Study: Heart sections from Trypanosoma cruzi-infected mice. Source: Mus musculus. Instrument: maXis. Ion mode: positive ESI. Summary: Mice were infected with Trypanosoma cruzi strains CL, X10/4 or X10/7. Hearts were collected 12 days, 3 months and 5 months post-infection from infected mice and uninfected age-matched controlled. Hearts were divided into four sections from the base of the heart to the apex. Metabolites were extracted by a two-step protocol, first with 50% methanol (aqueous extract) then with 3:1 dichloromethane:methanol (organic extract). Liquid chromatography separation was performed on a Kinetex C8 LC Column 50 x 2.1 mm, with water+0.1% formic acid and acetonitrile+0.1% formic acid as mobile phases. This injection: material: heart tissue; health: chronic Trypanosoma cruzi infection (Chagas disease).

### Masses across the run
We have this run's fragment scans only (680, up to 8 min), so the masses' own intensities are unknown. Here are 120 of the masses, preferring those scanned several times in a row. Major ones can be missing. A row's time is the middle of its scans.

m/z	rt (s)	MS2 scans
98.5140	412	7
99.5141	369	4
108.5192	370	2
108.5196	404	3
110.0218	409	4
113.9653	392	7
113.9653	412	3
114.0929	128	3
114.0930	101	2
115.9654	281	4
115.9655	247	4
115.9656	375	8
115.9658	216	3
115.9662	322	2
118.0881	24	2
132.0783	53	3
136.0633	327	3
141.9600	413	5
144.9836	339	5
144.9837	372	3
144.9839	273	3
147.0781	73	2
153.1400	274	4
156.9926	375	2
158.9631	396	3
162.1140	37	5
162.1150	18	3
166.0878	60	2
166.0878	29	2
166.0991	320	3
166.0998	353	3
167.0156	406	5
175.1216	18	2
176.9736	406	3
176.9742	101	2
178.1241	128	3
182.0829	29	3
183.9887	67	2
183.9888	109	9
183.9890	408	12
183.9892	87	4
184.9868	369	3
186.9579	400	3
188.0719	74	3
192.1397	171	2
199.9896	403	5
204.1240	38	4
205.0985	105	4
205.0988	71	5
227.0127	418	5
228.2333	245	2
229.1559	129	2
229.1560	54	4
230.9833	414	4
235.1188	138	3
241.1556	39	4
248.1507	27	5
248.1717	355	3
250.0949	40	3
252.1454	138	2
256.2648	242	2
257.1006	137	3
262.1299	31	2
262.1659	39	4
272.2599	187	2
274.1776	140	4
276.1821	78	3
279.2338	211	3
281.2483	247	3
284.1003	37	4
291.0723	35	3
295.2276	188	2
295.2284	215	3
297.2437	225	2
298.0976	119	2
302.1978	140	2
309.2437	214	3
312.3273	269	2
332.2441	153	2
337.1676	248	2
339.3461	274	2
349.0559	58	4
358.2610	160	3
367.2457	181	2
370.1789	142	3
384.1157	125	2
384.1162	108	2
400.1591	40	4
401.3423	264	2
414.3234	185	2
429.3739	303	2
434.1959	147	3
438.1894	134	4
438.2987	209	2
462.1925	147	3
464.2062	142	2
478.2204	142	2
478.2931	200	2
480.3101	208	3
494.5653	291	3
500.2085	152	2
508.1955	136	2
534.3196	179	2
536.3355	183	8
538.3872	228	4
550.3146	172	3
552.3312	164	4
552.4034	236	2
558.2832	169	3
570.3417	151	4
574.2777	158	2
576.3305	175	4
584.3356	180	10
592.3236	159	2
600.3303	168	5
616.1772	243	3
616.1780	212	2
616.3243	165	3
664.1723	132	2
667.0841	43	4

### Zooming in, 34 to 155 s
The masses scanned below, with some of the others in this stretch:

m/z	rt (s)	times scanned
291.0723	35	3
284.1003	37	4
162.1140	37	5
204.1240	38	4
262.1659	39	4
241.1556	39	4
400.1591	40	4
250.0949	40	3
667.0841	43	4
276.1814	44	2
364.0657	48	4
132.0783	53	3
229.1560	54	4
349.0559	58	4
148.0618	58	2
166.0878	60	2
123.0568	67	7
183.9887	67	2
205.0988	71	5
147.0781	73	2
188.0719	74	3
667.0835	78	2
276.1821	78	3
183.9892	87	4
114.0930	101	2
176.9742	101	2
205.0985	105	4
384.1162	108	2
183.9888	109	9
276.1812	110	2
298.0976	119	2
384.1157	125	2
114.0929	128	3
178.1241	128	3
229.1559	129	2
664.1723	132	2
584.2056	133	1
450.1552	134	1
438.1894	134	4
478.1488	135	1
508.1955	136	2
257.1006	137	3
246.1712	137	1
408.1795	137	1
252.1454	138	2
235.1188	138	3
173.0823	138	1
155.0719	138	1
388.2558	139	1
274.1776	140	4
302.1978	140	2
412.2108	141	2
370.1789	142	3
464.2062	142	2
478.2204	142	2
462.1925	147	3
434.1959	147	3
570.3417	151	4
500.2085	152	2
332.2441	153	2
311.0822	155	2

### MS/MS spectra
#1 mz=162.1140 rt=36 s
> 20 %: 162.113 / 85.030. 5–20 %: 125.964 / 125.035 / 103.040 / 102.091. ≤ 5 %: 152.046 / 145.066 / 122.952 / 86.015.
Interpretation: Composition C7H16NO3+; not identified further. Confidence 1.00. Likely class: Organonitrogen compounds.

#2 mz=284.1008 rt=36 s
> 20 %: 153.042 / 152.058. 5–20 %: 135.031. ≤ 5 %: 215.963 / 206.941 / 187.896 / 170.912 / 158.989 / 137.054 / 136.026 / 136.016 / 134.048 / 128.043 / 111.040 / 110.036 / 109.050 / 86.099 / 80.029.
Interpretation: C10H14N5O5+; most likely C10H13N5O5 as [M+H]+. No structure assigned. Confidence 0.99. Likely class: Purine nucleosides.
Candidates for C10H13N5O5 [M+H]+, with the chance of each:
- Guanosine, Nc1nc2c(ncn2C2OC(CO)C(O)C2O)c(=O)[nH]1: 43%
- not listed: 57%

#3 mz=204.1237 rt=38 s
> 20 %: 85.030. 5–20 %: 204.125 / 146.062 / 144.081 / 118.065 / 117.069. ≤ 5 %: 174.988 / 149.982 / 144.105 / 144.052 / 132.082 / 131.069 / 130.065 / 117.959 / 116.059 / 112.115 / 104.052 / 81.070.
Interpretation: Composition C9H18NO4+; not identified further. Confidence 1.00.

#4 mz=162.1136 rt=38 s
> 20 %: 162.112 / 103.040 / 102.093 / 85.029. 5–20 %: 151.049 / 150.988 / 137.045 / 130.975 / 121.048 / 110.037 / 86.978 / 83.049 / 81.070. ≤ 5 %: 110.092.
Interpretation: Composition C7H16NO3+; not identified further. Confidence 1.00.

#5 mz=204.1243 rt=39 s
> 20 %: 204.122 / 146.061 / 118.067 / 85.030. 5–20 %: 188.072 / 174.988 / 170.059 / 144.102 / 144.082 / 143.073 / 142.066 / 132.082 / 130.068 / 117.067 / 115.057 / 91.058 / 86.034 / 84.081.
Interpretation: Composition C9H18NO4+; not identified further. Confidence 1.00.

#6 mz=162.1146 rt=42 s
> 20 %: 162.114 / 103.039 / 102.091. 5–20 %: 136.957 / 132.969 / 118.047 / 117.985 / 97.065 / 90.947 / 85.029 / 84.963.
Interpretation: Composition C7H16NO3+; not identified further. Confidence 1.00.

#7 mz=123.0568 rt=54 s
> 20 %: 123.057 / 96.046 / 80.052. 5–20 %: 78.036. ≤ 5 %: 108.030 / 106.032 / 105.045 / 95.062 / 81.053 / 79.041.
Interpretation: C6H6N2O, seen as [M+H]+; assigned to Nicotinamide, NC(=O)c1cccnc1. Confidence 0.91.
Candidates for C6H6N2O [M+H]+, with the chance of each:
- Nicotinamide, NC(=O)c1cccnc1: 91%
- not listed: 9%

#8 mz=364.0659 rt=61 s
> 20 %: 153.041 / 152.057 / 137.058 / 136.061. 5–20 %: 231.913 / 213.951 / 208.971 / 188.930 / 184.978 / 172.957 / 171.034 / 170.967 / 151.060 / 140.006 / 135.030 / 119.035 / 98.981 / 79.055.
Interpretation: Composition C10H15N5O8P+; not identified further. Confidence 0.97.

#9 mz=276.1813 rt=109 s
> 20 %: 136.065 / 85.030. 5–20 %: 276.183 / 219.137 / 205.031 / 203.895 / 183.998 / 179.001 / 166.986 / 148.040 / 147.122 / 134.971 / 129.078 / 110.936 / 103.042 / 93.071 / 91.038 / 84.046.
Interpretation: Ion formula probably C13H26NO5+. A better scan would help confirm this.

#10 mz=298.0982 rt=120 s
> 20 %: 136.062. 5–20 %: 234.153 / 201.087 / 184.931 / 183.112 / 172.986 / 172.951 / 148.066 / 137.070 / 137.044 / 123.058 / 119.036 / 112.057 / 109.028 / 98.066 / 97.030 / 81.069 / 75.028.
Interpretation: [M+H]+ of C11H15N5O3S; best candidate, uncertain: 5'-methylthioadenosine, CSCC1OC(n2cnc3c(N)ncnc32)C(O)C1O. Confidence 0.56.
Candidates for C11H15N5O3S [M+H]+, with the chance of each:
- 5'-methylthioadenosine, CSCC1OC(n2cnc3c(N)ncnc32)C(O)C1O: 56%
- CSC1C(O)C(CO)OC1n1cnc2c(N)ncnc21: 4%
- not listed: 40%

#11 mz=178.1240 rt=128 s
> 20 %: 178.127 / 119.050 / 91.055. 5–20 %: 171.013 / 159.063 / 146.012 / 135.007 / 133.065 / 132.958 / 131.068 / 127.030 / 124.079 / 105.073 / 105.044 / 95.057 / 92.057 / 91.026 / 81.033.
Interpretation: Mass differences fit C3H9N to 119.050. Ion formula probably C11H16NO+. Confidence 0.55.

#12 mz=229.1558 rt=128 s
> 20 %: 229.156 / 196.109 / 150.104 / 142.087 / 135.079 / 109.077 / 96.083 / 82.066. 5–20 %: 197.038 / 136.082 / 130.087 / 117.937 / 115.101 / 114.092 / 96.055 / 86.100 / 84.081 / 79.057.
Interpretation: Ion formula probably C11H21N2O3+. Confidence 0.81. Likely class: Carboxylic acids and derivatives. A better scan would help confirm this.
Candidates for C11H20N2O3 [M+H]+, with the chance of each:
- Leucylproline, CC(C)CC(N)C(=O)N1CCCC1C(=O)O: 10%
- H-Ile-Pro-OH, CCC(C)C(N)C(=O)N1CCCC1C(=O)O: 3%
- not listed: 87%

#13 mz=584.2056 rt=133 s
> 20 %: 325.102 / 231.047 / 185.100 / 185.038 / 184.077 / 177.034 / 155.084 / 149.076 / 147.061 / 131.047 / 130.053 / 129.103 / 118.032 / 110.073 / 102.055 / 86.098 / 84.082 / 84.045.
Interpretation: C21H38N5O10S2+; most likely C21H37N5O10S2 as [M+H]+. No structure assigned. A better scan would help confirm this. Confidence 0.79.
Candidates for C21H37N5O10S2 [M+H]+, with the chance of each:
- CC(C)(CO)C(O)C(=O)NCCC(=O)NCCSSCC(NC(=O)CCC(N)C(=O)O)C(=O)NCC(=O)O (in silico): 14%
- not listed: 86%

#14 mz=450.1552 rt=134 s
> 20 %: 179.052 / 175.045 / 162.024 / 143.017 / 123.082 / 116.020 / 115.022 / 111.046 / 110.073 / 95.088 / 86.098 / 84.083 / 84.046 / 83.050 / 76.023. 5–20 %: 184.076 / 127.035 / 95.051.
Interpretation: C17H28N3O9S+; most likely C17H27N3O9S as [M+H]+. No structure assigned. Confidence 0.90. Likely class: Carboxylic acids and derivatives.

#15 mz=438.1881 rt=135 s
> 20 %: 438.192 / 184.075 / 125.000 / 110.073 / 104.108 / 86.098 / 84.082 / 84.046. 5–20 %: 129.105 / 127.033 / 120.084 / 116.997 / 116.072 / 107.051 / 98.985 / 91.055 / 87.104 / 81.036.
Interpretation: Tentatively the lipid LPC 10:3;O2 (C18H32NO9P, [M+H]+). Confidence 0.56.

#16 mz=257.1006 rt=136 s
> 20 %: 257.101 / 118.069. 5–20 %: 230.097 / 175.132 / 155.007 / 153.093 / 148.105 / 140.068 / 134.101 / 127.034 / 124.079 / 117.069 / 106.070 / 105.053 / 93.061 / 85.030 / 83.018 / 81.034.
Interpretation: Ion formula probably C10H18NaO6+. This ion alone may not settle the call.

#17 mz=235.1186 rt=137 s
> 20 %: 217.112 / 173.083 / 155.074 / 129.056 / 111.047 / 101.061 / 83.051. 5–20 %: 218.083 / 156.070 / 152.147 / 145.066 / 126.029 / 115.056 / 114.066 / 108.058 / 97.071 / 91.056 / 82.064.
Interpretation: [M+H]+ of C10H18O6; best candidate, uncertain: bis(2-hydroxyethyl) hexanedioate, O=C(CCCCC(=O)OCCO)OCCO. Confidence 0.64. Likely class: Fatty Acyls. A better scan would help confirm this.
Candidates for C10H18O6 [M+H]+, with the chance of each:
- bis(2-hydroxyethyl) hexanedioate, O=C(CCCCC(=O)OCCO)OCCO: 64%
- not listed: 36%

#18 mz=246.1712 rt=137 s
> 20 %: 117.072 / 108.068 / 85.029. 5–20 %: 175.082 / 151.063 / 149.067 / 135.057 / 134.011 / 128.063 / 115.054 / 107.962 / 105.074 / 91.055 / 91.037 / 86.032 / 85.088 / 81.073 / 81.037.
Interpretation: Composition C12H24NO4+; not identified further. A better scan would help confirm this. Confidence 0.95.

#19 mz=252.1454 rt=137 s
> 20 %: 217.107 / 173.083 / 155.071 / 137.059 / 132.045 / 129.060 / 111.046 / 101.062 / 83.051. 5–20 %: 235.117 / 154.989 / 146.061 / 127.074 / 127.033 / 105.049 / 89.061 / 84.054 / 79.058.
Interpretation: Appears at about the same time as scan 17, and together they fit one molecule, C10H18O6, as [M+H]+ there and [M+NH4]+ here. That would make the ion C10H22NO6+.

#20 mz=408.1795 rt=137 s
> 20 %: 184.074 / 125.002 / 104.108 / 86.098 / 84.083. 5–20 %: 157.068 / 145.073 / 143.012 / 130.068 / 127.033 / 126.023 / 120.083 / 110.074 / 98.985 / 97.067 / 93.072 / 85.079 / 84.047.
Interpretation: Ion formula probably C17H31NO8P+. Confidence 0.70.

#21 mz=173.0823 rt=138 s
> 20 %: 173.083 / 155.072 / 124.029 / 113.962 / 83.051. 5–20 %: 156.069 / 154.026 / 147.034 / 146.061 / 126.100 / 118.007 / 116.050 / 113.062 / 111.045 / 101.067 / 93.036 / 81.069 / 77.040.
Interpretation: Mass differences fit H2O to 155.072, C2H4O2 to 113.062. Ion formula probably C8H13O4+. A better scan would help confirm this. Confidence 0.72.

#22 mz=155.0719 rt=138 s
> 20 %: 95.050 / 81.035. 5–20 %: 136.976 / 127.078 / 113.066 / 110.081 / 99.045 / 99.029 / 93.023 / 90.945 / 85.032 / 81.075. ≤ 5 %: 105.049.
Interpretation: Mass differences fit CO to 127.078, C2H4O2 to 95.050. Composition C8H11O3+; not identified further. A better scan would help confirm this. Confidence 0.94.
Candidates for C8H10O3 [M+H]+, with the chance of each:
- methyl 3-(furan-2-yl)propanoate, COC(=O)CCc1ccco1: 13%
- methyl 3-(furan-3-yl)propanoate, COC(=O)CCc1ccoc1: 3%
- not listed: 84%

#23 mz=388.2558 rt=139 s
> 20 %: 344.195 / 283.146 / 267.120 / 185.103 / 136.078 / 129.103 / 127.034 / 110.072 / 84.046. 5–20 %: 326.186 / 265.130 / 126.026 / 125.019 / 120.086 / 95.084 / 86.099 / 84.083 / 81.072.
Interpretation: Composition C16H38NO9+; not identified further. A better scan would help confirm this. Some main peaks are unassigned, so the spectrum may be mixed.

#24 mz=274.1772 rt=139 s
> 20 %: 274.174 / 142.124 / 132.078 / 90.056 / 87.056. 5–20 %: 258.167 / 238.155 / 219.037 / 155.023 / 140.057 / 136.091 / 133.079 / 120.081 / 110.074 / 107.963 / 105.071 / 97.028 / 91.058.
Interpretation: Ion formula probably C12H24N3O4+. Confidence 0.82. Likely class: Carboxylic acids and derivatives. A better scan would help confirm this.

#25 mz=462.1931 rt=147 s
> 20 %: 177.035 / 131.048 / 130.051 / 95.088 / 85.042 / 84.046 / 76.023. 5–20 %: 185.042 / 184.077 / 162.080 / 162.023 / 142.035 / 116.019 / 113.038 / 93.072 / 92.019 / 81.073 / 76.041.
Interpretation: C19H32N3O8S+; most likely C19H31N3O8S as [M+H]+. No structure assigned. Confidence 0.81. Likely class: Carboxylic acids and derivatives.
Candidates for C19H31N3O8S [M+H]+, with the chance of each:
- CCCCCC1OC(=O)CC1SCC(NC(=O)CCC(N)C(=O)O)C(=O)NCC(=O)O (in silico): 8%
- CCCCC=CC(CC(=O)O)SCC(NC(=O)CCC(N)C(=O)O)C(=O)NCC(=O)O (in silico): 3%
- not listed: 89%

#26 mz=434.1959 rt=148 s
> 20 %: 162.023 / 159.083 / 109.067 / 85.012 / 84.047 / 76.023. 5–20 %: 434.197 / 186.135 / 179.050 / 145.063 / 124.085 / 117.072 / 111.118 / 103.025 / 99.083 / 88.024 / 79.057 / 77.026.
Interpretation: C18H32N3O7S+; most likely C18H31N3O7S as [M+H]+. No structure assigned. Confidence 0.92. Likely class: Carboxylic acids and derivatives. A better scan would help confirm this.
Candidates for C18H31N3O7S [M+H]+, with the chance of each:
- CCCCCC(=O)CCSCC(NC(=O)CCC(N)C(=O)O)C(=O)NCC(=O)O (in silico): 13%
- CCCCCC(CC=O)SCC(NC(=O)CCC(N)C(=O)O)C(=O)NCC(=O)O: 10%
- not listed: 77%

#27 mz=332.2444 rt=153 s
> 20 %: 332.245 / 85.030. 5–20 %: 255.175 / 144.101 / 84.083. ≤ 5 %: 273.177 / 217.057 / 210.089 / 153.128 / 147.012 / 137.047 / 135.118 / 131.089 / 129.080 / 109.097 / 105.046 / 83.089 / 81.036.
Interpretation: Composition C17H34NO5+; not identified further. Confidence 0.97. Likely class: Fatty Acyls. A better scan would help confirm this.

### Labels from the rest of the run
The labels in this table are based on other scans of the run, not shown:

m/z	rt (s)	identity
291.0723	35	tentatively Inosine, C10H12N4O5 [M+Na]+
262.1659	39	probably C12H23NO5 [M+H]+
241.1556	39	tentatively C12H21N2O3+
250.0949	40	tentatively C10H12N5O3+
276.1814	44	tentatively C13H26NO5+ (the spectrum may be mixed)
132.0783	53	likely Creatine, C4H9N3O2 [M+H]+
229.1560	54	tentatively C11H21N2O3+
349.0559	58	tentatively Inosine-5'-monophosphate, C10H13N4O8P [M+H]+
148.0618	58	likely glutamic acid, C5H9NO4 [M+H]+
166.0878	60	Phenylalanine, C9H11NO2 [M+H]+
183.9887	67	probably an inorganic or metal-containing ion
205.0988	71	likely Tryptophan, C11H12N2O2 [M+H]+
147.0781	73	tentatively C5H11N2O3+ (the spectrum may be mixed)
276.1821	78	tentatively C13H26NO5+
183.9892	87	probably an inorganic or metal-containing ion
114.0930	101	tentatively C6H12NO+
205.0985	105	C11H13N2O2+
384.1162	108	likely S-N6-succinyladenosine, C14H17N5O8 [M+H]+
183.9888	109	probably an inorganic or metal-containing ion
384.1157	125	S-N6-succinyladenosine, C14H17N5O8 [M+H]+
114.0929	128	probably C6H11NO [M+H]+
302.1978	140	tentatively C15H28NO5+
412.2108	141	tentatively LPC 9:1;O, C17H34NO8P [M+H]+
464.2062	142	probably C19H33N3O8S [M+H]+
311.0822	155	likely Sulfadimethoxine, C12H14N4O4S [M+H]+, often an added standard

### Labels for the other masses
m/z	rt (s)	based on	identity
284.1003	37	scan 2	probably C10H13N5O5 [M+H]+
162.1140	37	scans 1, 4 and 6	C7H16NO3+
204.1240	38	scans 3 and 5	C9H18NO4+
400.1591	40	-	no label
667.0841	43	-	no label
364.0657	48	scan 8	C10H15N5O8P+
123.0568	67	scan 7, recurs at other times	Nicotinamide, C6H6N2O [M+H]+ (perhaps background, or a peak's tail)
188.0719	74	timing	probably [M+H-NH3]+ of the molecule that gives 205.0988 (likely Tryptophan)
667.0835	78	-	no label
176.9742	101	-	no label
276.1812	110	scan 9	tentatively C13H26NO5+
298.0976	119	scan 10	tentatively 5'-methylthioadenosine, C11H15N5O3S [M+H]+
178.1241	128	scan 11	tentatively C11H16NO+
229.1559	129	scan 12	tentatively C11H21N2O3+
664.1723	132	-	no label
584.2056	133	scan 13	probably C21H37N5O10S2 [M+H]+
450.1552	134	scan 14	probably C17H27N3O9S [M+H]+
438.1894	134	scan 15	tentatively LPC 10:3;O2, C18H32NO9P [M+H]+
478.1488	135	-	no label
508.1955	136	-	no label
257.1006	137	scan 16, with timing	probably [M+Na]+ of the molecule that gives 235.1188 (tentatively bis(2-hydroxyethyl) hexanedioate), usually a lab contaminant
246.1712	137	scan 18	probably C12H24NO4+
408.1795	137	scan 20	tentatively C17H31NO8P+
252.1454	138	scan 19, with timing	probably [M+NH4]+ of the molecule that gives 235.1188 (tentatively bis(2-hydroxyethyl) hexanedioate), usually a lab contaminant
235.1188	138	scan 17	tentatively bis(2-hydroxyethyl) hexanedioate, C10H18O6 [M+H]+, usually a lab contaminant
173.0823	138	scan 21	tentatively C8H13O4+
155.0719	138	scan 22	probably C8H11O3+
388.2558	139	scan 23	probably C16H38NO9+ (the spectrum may be mixed)
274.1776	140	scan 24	tentatively C12H24N3O4+
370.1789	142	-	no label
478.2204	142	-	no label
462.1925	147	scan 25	probably C19H31N3O8S [M+H]+
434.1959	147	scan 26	probably C18H31N3O7S [M+H]+
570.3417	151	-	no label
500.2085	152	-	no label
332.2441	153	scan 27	probably C17H34NO5+

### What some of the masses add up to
- At 71 s, 2 masses probably come from one molecule, likely Tryptophan (C11H12N2O2): 205.0988 [M+H]+ and 188.0719 [M+H-NH3]+.
- At 138 s, 3 masses probably come from one molecule, tentatively bis(2-hydroxyethyl) hexanedioate (C10H18O6), usually a lab contaminant: 235.1188 [M+H]+, 257.1006 [M+Na]+ and 252.1454 [M+NH4]+.